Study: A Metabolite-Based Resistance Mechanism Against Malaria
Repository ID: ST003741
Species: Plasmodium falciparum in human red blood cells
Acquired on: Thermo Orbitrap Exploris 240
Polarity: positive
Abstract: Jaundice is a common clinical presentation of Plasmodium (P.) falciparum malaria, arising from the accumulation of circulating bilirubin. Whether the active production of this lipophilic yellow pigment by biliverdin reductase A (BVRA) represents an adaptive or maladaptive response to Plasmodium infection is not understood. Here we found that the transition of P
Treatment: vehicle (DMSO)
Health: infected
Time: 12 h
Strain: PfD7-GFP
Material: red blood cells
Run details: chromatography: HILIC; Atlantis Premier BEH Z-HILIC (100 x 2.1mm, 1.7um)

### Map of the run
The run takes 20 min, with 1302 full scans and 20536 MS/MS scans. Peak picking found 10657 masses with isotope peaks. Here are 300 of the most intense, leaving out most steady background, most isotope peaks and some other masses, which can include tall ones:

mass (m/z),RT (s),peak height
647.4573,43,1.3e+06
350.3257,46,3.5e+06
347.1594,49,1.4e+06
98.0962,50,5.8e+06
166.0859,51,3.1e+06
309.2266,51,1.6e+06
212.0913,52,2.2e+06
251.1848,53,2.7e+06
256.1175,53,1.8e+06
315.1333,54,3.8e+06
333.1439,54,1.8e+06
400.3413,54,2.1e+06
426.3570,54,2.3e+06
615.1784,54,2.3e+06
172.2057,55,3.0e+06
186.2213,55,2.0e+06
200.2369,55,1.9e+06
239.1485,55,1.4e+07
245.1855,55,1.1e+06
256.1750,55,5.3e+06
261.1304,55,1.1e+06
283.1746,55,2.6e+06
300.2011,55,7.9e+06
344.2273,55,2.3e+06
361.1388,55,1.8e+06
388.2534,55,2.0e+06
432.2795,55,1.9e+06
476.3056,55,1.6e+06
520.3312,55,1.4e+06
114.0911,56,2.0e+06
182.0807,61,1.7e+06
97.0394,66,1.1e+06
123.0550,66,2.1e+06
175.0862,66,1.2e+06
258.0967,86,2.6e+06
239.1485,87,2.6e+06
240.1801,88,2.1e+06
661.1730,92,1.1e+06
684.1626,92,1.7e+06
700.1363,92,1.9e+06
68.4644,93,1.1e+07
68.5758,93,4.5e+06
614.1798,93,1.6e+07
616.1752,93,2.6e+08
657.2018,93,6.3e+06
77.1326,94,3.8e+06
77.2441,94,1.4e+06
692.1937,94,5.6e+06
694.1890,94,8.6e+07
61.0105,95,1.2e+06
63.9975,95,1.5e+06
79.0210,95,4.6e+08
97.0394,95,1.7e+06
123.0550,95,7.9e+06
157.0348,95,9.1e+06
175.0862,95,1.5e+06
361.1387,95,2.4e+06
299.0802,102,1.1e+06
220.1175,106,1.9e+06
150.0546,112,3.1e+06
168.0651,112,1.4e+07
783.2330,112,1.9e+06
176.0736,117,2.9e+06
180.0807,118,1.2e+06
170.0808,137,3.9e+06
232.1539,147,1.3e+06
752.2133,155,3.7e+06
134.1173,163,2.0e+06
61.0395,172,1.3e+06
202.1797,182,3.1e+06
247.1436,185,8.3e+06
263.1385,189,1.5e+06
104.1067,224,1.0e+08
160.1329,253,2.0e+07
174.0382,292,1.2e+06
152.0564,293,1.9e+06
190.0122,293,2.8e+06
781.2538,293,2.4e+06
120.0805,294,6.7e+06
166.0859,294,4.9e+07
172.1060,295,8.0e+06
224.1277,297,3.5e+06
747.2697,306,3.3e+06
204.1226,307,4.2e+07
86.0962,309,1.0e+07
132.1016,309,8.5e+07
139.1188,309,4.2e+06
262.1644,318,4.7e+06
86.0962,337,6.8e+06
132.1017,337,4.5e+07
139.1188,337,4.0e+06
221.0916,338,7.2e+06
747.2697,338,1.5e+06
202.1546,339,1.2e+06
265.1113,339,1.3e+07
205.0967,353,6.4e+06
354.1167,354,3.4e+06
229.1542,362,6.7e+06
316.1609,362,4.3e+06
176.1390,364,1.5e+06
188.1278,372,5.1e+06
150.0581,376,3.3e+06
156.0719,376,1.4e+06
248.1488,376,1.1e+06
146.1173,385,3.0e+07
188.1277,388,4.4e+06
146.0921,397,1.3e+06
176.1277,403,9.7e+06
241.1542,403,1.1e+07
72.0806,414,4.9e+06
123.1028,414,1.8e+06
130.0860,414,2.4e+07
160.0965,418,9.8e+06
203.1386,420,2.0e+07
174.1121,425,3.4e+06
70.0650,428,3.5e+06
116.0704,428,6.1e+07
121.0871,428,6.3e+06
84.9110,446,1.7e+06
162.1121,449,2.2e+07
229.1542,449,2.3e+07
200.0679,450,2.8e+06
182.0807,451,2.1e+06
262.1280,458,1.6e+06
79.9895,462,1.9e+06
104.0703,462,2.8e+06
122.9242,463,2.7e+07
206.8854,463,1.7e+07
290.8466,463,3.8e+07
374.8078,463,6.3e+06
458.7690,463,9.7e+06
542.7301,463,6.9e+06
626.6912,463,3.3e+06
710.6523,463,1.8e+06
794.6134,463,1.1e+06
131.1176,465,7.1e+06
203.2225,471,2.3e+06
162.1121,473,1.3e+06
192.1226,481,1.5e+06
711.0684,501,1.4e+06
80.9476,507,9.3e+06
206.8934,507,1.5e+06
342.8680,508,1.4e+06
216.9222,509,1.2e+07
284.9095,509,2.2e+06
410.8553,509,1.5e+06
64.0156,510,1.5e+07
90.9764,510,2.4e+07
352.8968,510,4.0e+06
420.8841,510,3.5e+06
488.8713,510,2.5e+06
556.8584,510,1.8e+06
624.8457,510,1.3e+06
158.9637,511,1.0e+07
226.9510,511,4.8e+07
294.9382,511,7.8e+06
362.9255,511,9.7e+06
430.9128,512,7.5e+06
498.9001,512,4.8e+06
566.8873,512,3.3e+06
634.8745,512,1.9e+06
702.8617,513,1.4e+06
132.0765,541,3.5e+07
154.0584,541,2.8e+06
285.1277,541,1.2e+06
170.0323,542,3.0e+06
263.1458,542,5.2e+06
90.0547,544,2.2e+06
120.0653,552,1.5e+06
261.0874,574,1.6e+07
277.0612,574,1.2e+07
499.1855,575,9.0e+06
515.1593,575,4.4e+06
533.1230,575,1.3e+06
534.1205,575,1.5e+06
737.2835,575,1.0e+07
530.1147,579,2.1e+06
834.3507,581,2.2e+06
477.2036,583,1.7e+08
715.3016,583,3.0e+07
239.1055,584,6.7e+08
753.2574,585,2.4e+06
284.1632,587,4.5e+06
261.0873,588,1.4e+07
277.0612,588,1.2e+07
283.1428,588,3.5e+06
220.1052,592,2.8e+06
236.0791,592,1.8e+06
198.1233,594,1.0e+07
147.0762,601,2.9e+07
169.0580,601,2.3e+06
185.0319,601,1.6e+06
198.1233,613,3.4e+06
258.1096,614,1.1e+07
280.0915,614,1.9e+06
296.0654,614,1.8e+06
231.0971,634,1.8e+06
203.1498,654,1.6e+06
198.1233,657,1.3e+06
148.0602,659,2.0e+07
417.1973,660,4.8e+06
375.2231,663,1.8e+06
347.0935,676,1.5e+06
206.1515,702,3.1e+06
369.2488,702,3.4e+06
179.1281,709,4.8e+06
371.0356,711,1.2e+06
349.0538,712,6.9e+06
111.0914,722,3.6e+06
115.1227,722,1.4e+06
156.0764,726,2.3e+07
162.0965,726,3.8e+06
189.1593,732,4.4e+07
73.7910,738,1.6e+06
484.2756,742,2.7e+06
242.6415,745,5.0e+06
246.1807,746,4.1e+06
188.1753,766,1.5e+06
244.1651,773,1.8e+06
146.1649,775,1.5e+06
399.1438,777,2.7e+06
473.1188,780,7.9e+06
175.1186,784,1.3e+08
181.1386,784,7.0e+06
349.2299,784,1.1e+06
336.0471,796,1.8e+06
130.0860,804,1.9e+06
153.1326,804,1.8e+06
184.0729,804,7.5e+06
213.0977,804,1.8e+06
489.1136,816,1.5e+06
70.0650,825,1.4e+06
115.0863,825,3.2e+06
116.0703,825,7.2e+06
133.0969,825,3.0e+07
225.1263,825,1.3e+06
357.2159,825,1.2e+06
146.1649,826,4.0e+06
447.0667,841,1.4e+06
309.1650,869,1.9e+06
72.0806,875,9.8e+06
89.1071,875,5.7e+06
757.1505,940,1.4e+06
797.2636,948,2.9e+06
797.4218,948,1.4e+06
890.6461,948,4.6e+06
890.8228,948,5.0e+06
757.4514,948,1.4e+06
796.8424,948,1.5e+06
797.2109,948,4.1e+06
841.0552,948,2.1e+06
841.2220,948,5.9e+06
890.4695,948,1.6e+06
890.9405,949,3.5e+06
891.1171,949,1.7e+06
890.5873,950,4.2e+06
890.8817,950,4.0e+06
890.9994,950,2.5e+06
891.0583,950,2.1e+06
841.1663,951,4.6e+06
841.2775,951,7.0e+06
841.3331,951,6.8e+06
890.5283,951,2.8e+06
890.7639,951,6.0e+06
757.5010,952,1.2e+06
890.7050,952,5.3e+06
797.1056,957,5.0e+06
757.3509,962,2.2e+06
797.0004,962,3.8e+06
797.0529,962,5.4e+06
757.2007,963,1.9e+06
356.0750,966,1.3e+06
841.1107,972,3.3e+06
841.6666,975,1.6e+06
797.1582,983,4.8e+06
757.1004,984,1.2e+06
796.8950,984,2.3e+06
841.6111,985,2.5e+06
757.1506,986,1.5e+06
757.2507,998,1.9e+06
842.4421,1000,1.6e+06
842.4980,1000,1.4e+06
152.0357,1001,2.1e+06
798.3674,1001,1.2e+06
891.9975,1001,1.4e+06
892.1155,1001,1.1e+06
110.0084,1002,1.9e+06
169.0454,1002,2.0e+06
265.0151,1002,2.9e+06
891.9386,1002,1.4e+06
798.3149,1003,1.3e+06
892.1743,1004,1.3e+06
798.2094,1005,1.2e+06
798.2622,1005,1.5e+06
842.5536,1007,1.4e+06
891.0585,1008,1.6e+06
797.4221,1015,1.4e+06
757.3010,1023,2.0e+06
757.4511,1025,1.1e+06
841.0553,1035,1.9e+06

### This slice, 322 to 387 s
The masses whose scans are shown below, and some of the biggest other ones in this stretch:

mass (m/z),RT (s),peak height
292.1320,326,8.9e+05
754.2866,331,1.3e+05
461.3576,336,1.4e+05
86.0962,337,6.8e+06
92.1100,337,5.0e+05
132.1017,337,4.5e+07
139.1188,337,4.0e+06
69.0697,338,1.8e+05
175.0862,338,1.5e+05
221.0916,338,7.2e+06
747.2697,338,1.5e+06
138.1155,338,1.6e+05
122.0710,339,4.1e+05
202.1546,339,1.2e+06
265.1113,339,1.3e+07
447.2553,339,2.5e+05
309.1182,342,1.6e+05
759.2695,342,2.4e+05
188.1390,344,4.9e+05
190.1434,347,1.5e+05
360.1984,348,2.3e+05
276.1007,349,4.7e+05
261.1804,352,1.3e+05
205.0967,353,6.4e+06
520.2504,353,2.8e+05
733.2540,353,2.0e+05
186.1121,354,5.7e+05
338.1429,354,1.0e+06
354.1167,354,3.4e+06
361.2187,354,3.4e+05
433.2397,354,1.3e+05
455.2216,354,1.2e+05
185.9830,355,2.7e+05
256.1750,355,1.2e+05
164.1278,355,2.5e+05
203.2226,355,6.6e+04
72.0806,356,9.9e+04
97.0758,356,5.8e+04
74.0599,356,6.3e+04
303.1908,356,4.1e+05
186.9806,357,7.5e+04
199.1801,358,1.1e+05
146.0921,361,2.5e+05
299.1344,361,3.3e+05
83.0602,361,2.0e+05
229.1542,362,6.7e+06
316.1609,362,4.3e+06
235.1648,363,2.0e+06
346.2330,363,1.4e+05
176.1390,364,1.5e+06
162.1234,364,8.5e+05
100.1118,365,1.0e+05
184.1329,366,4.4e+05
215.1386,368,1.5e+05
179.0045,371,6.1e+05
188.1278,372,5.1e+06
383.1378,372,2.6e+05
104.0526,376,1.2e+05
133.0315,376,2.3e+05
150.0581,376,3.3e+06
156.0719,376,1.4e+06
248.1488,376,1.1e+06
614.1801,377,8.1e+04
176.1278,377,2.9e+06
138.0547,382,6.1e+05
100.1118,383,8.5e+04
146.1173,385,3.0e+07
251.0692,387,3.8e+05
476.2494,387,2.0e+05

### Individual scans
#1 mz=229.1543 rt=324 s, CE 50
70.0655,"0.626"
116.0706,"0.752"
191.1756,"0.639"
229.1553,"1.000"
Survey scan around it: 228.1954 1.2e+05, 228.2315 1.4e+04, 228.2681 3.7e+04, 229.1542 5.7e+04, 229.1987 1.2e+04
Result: Likely formula C11H20N2O3 ([M+H]+, ion C11H21N2O3+).
Fragment ions: 70.0655: C4H8N+; 116.0706: C5H10NO2+; 229.1553: precursor

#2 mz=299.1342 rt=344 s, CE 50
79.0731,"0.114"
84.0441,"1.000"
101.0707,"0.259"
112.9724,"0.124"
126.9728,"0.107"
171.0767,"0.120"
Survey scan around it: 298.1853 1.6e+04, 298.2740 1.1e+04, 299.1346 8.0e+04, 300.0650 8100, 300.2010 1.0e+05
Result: Likely formula C12H18N4O5 ([M+H]+, ion C12H19N4O5+).
Fragment ions: 84.0441: C4H6NO+; 101.0707: C4H9N2O+; 171.0767: C7H11N2O3+
Structure candidates for C12H18N4O5 [M+H]+, most likely first: CC(=O)NC(CCC(N)=O)C(=O)NC1CCC(=O)NC1=O (in silico), p=16%; CC(=O)NC(CCC(N)=O)C(=O)NC(=O)C1CCC(=O)N1 (in silico), p=3%; something else, p=81%

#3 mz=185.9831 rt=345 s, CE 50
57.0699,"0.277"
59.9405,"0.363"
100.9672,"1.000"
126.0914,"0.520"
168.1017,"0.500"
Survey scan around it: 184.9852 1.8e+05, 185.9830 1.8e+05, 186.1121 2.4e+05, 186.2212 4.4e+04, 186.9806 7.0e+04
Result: Likely inorganic or metal-containing ion. This scan alone may not settle the call. The spectrum may be mixed.

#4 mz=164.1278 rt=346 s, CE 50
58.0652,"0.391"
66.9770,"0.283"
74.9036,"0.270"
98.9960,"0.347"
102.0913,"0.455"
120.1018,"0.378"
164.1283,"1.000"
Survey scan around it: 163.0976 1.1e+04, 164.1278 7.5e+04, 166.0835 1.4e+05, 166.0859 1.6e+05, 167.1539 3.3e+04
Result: Likely formula C7H17NO3 ([M+H]+, ion C7H18NO3+).
Fragment ions: 58.0652: C3H8N+; 102.0913: C5H12NO+ (loss of C2H6O2); 120.1018: C5H14NO2+ (loss of C2H4O); 164.1283: precursor
Structure candidates, most likely first: tris(2-hydroxyethyl)-methylazanium, C[N+](CCO)(CCO)CCO as [M]+, p=11%; 3-[2-(methoxymethoxy)ethoxy]propan-1-amine, COCOCCOCCCN as [M+H]+, p=5%; 1-[2-[2-(methylamino)ethoxy]ethoxy]ethanol, CNCCOCCOC(C)O as [M+H]+, p=4%; something else, p=80%

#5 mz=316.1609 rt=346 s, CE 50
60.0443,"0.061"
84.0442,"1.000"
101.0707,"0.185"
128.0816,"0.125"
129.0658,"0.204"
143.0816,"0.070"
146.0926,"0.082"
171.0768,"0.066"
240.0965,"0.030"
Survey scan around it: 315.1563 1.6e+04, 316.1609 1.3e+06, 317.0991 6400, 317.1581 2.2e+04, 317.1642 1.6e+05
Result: [M+H]+ of C12H21N5O5; probably N2-Acetyl-glutaminyl-glutamamide, CC(=O)NC(CCC(N)=O)C(=O)NC(CCC(N)=O)C(N)=O or a near isomer.
Fragment ions: 60.0443: C2H6NO+; 84.0442: C4H6NO+; 101.0707: C4H9N2O+; 128.0816: C5H10N3O+; 129.0658: C5H9N2O2+; 143.0816: C6H11N2O2+; 146.0926: C5H12N3O2+; 171.0768: C7H11N2O3+

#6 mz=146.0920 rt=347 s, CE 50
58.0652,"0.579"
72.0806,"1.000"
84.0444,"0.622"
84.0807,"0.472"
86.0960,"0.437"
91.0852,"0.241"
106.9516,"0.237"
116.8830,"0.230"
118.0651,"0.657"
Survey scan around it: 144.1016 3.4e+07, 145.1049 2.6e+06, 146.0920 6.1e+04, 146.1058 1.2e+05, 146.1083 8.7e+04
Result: Likely formula C5H11N3O2 ([M+H]+, ion C5H12N3O2+). The spectrum may be mixed.

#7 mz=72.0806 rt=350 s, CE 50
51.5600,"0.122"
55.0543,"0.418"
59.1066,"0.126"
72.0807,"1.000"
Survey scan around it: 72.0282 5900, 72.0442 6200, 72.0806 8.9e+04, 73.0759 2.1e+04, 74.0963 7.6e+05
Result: Composition C4H10N+; not identified further. This scan alone may not settle the call.
Fragment ions: 55.0543: C4H7+ (loss of NH3); 72.0807: precursor

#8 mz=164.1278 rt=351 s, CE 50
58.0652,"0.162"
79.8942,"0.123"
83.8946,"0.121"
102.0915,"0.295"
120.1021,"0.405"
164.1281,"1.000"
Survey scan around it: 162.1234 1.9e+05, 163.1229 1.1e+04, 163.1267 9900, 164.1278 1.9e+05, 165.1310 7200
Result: Likely formula C7H17NO3 ([M+H]+, ion C7H18NO3+).
Fragment ions: 58.0652: C3H8N+; 102.0915: C5H12NO+ (loss of C2H6O2); 120.1021: C5H14NO2+ (loss of C2H4O); 164.1281: precursor
Structure candidates, most likely first: tris(2-hydroxyethyl)-methylazanium, C[N+](CCO)(CCO)CCO as [M]+, p=15%; 1-[2-[2-(methylamino)ethoxy]ethoxy]ethanol, CNCCOCCOC(C)O as [M+H]+, p=6%; 1-[2-(3-aminopropoxy)ethoxy]ethanol, CC(O)OCCOCCCN as [M+H]+, p=3%; something else, p=76%

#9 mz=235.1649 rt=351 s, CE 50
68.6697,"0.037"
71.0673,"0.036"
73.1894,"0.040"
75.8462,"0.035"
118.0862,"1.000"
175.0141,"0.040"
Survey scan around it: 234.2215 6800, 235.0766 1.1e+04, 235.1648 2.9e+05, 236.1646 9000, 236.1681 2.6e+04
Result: Composition C10H23N2O4+; not identified further.
Fragment ions: 118.0862: C5H12NO2+

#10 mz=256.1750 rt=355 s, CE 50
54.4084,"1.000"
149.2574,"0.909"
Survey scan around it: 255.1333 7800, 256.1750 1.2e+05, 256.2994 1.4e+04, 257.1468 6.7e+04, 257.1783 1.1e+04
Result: Composition C10H26NO6+; not identified further. This ion alone may not settle the call. Some main peaks are unassigned, so the spectrum may be mixed.

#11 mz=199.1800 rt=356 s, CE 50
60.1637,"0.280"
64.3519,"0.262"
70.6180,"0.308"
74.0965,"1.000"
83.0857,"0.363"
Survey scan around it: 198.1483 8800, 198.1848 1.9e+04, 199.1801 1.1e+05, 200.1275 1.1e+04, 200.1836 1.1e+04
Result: Likely formula C11H22N2O ([M+H]+, ion C11H23N2O+). This scan alone may not settle the call.
Fragment ions: 74.0965: C4H12N+; 83.0857: C6H11+
Structure candidates for C11H22N2O [M+H]+, most likely first: 3-cyclohexyl-1,1-diethylurea, CCN(CC)C(=O)NC1CCCCC1, p=18%; something else, p=82%

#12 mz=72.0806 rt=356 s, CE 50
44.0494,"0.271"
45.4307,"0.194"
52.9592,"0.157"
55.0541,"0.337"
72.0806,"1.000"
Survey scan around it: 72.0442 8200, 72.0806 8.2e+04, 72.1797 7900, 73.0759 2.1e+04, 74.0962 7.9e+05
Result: Likely formula C4H9N ([M+H]+, ion C4H10N+).
Fragment ions: 44.0494: C2H6N+ (loss of C2H4); 55.0541: C4H7+ (loss of NH3); 72.0806: precursor
Structure candidates for C4H9N [M+H]+, most likely first: Pyrrolidine, C1CCNC1, p=18%; something else, p=82%

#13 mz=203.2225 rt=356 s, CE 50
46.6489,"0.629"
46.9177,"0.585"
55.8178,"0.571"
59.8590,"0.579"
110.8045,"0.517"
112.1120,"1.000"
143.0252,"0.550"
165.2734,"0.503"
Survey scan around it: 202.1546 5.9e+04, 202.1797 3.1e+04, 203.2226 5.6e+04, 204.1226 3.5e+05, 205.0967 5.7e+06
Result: Tentative composition C10H27N4+. Some main peaks are unassigned, so the spectrum may be mixed.

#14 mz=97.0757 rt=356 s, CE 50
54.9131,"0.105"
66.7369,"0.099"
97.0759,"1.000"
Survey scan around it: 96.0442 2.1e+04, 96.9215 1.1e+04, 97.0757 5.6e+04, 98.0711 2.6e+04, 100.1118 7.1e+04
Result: Composition C5H9N2+; not identified further. This scan alone may not settle the call.

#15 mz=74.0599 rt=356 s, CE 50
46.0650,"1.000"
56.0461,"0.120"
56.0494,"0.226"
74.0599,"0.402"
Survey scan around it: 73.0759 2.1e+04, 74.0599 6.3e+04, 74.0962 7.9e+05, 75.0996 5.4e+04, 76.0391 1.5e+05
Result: Likely formula C3H7NO ([M+H]+, ion C3H8NO+). The spectrum may be mixed.
Fragment ions: 46.0650: C2H8N+ (loss of CO); 56.0494: C3H6N+ (loss of H2O); 74.0599: precursor

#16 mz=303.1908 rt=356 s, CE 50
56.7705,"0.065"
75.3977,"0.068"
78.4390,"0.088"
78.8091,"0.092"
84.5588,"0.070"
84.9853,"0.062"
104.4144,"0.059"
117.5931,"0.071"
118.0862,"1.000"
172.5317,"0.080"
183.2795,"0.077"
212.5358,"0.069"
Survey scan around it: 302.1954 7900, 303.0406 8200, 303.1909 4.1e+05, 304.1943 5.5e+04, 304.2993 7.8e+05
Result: Tentative composition C14H27N2O5+.
Fragment ions: 118.0862: C5H12NO2+

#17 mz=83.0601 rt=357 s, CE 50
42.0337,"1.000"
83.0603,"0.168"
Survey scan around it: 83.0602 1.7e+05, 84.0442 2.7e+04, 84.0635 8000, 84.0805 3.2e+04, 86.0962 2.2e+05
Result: Composition C4H7N2+; not identified further. This scan alone may not settle the call.
Fragment ions: 42.0337: C2H4N+ (loss of C2H3N); 83.0603: precursor

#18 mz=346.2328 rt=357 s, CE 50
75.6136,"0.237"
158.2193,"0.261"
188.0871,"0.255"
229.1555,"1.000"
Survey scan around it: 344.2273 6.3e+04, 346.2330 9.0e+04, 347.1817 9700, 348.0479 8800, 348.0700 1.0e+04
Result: Composition C16H32N3O5+; not identified further. This scan alone may not settle the call.

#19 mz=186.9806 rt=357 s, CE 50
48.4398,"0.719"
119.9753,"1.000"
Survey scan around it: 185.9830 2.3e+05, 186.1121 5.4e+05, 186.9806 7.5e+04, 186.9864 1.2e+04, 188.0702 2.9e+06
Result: Likely inorganic or metal-containing ion. This scan alone may not settle the call. The spectrum may be mixed.

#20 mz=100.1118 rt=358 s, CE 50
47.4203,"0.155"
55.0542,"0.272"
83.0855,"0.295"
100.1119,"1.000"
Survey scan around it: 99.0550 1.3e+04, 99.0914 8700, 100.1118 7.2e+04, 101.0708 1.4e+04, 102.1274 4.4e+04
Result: Composition C6H14N+; not identified further.
Fragment ions: 55.0542: C4H7+ (loss of C2H7N); 83.0855: C6H11+ (loss of NH3); 100.1119: precursor

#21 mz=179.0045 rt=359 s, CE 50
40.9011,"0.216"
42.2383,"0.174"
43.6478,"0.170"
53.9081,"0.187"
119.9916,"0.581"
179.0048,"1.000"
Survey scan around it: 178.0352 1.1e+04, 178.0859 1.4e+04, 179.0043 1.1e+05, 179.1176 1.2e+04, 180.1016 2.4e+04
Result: Likely inorganic or metal-containing ion. This scan alone may not settle the call.

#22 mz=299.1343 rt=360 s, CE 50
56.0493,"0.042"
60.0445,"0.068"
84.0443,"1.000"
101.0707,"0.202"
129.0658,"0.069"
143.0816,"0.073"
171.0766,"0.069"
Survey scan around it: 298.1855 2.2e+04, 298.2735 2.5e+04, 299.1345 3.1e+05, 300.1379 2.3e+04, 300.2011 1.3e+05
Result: Composition C12H19N4O5+; not identified further.
Fragment ions: 56.0493: C3H6N+; 60.0445: C2H6NO+; 84.0443: C4H6NO+; 101.0707: C4H9N2O+; 129.0658: C5H9N2O2+; 143.0816: C6H11N2O2+; 171.0766: C7H11N2O3+

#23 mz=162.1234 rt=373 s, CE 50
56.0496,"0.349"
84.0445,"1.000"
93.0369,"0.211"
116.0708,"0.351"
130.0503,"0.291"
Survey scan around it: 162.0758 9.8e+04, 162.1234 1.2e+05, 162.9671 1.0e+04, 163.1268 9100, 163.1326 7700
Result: Composition C6H16N3O2+; not identified further.
Fragment ions: 56.0496: C3H6N+; 84.0445: C4H6NO+; 116.0708: C5H10NO2+ (loss of CH6N2)
Structure candidates for C6H15N3O2 [M+H]+, most likely first: 2-amino-5-(aminomethylamino)pentanoic acid, NCNCCCC(N)C(=O)O, p=21%; 2-amino-4-(2-aminoethylamino)butanoic acid, NCCNCCC(N)C(=O)O, p=3%; something else, p=76%

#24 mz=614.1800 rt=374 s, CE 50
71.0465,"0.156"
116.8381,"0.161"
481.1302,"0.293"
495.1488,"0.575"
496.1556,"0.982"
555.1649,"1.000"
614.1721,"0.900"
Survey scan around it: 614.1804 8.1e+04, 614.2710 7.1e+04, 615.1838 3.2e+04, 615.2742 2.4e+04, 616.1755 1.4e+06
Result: No confident formula. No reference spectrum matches.

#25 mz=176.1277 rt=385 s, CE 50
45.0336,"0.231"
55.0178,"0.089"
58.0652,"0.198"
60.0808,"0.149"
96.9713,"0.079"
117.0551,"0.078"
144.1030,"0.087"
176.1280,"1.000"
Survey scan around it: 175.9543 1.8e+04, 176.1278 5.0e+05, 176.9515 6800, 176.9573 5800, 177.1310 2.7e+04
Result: Composition C8H18NO3+; not identified further.
Fragment ions: 45.0336: C2H5O+; 55.0178: C3H3O+; 58.0652: C3H8N+; 60.0808: C3H10N+; 117.0551: C5H9O3+ (loss of C3H9N); 176.1280: precursor

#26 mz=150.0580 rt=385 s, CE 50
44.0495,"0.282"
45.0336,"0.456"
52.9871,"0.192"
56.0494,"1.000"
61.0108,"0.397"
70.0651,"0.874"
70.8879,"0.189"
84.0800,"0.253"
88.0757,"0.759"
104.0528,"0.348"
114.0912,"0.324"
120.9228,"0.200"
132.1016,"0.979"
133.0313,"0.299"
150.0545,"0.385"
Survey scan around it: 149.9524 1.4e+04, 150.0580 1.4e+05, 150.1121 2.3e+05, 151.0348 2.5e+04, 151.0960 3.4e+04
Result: C5H11NO2S, seen as [M+H]+; assigned to Methionine, CSCCC(N)C(=O)O.
Fragment ions: 44.0495: C2H6N+; 45.0336: C2H5O+; 56.0494: C3H6N+ (loss of C2H6O2S); 61.0108: C2H5S+ (loss of C3H7NO2); 70.0651: C4H8N+ (loss of CH4O2S); 84.0800: C5H10N+ (loss of H2O2S); 88.0757: C4H10NO+ (loss of CH2OS); 104.0528: C4H10NS+ (loss of CH2O2); 133.0313: C5H9O2S+ (loss of NH3)
Structure candidates for C5H11NO2S [M+H]+, most likely first: Methionine, CSCCC(N)C(=O)O, p=91%; something else, p=9%

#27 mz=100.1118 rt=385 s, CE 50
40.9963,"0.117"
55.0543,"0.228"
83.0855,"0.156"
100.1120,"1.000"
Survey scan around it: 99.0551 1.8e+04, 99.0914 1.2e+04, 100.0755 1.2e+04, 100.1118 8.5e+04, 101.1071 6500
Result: Composition C6H14N+; not identified further.
Fragment ions: 55.0543: C4H7+ (loss of C2H7N); 83.0855: C6H11+ (loss of NH3); 100.1120: precursor

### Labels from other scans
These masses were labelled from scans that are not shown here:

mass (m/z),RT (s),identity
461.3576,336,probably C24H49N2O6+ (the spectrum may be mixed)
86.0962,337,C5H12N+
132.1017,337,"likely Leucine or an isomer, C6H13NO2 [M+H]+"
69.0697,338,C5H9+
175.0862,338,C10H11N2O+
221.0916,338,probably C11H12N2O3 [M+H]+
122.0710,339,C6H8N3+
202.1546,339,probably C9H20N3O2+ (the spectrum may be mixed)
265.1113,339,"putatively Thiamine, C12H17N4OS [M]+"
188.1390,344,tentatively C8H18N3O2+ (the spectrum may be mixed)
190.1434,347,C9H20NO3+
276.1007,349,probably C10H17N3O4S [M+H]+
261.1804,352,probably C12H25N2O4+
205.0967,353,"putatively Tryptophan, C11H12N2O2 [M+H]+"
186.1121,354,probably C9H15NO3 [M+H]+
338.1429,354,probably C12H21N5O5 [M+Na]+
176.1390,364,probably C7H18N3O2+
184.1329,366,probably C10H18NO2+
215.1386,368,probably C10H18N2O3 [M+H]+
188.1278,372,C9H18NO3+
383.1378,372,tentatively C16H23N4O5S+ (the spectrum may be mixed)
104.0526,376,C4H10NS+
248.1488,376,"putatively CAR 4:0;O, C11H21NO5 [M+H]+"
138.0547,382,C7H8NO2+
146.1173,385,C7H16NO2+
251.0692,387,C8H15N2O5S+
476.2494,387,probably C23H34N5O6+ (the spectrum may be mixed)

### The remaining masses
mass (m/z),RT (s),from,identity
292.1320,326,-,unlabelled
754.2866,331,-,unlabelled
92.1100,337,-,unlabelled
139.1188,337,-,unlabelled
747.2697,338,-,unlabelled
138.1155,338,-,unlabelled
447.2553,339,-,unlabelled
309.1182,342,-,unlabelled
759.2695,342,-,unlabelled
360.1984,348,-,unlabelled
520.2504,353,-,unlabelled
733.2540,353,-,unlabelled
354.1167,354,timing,probably [M+K]+ of the molecule that gives 338.1429 (C12H21N5O5)
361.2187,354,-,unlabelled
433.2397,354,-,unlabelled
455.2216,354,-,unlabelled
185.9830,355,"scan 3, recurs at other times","probably an inorganic or metal-containing ion (perhaps background, or a peak's tail)"
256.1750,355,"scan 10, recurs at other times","probably C10H26NO6+ (the spectrum may be mixed) (perhaps background, or a peak's tail)"
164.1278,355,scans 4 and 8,probably C7H17NO3 [M+H]+
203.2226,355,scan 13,tentatively C10H27N4+ (the spectrum may be mixed)
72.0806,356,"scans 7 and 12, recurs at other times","probably C4H9N [M+H]+ (perhaps background, or a peak's tail)"
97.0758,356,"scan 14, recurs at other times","probably C5H9N2+ (perhaps background, or a peak's tail)"
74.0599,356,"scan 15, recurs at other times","probably C3H7NO [M+H]+ (the spectrum may be mixed) (perhaps background, or a peak's tail)"
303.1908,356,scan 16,tentatively C14H27N2O5+
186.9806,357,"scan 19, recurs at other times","probably an inorganic or metal-containing ion (perhaps background, or a peak's tail)"
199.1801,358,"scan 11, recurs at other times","probably C11H22N2O [M+H]+ (perhaps background, or a peak's tail)"
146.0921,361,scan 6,probably C5H11N3O2 [M+H]+ (the spectrum may be mixed)
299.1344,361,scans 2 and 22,probably C12H18N4O5 [M+H]+
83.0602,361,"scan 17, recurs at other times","probably C4H7N2+ (perhaps background, or a peak's tail)"
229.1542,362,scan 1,probably C11H20N2O3 [M+H]+
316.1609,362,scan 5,"likely N2-Acetyl-glutaminyl-glutamamide or an isomer, C12H21N5O5 [M+H]+"
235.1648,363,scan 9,C10H23N2O4+
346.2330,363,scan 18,probably C16H32N3O5+
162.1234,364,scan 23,C6H16N3O2+
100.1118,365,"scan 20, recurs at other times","C6H14N+ (perhaps background, or a peak's tail)"
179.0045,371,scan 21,probably an inorganic or metal-containing ion
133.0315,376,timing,probably [M+H-NH3]+ of the molecule that gives 150.0581 (Methionine)
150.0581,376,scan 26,"Methionine, C5H11NO2S [M+H]+"
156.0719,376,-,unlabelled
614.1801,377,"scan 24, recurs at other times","unlabelled (perhaps background, or a peak's tail)"
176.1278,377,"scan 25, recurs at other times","C8H18NO3+ (perhaps background, or a peak's tail)"
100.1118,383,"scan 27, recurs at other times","C6H14N+ (perhaps background, or a peak's tail)"

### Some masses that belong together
- At 354 s, 2 masses probably come from one molecule, C12H21N5O5: 338.1429 [M+Na]+ and 354.1167 [M+K]+.
- At 376 s, 2 masses probably come from one molecule, Methionine (C5H11NO2S): 150.0581 [M+H]+ and 133.0315 [M+H-NH3]+.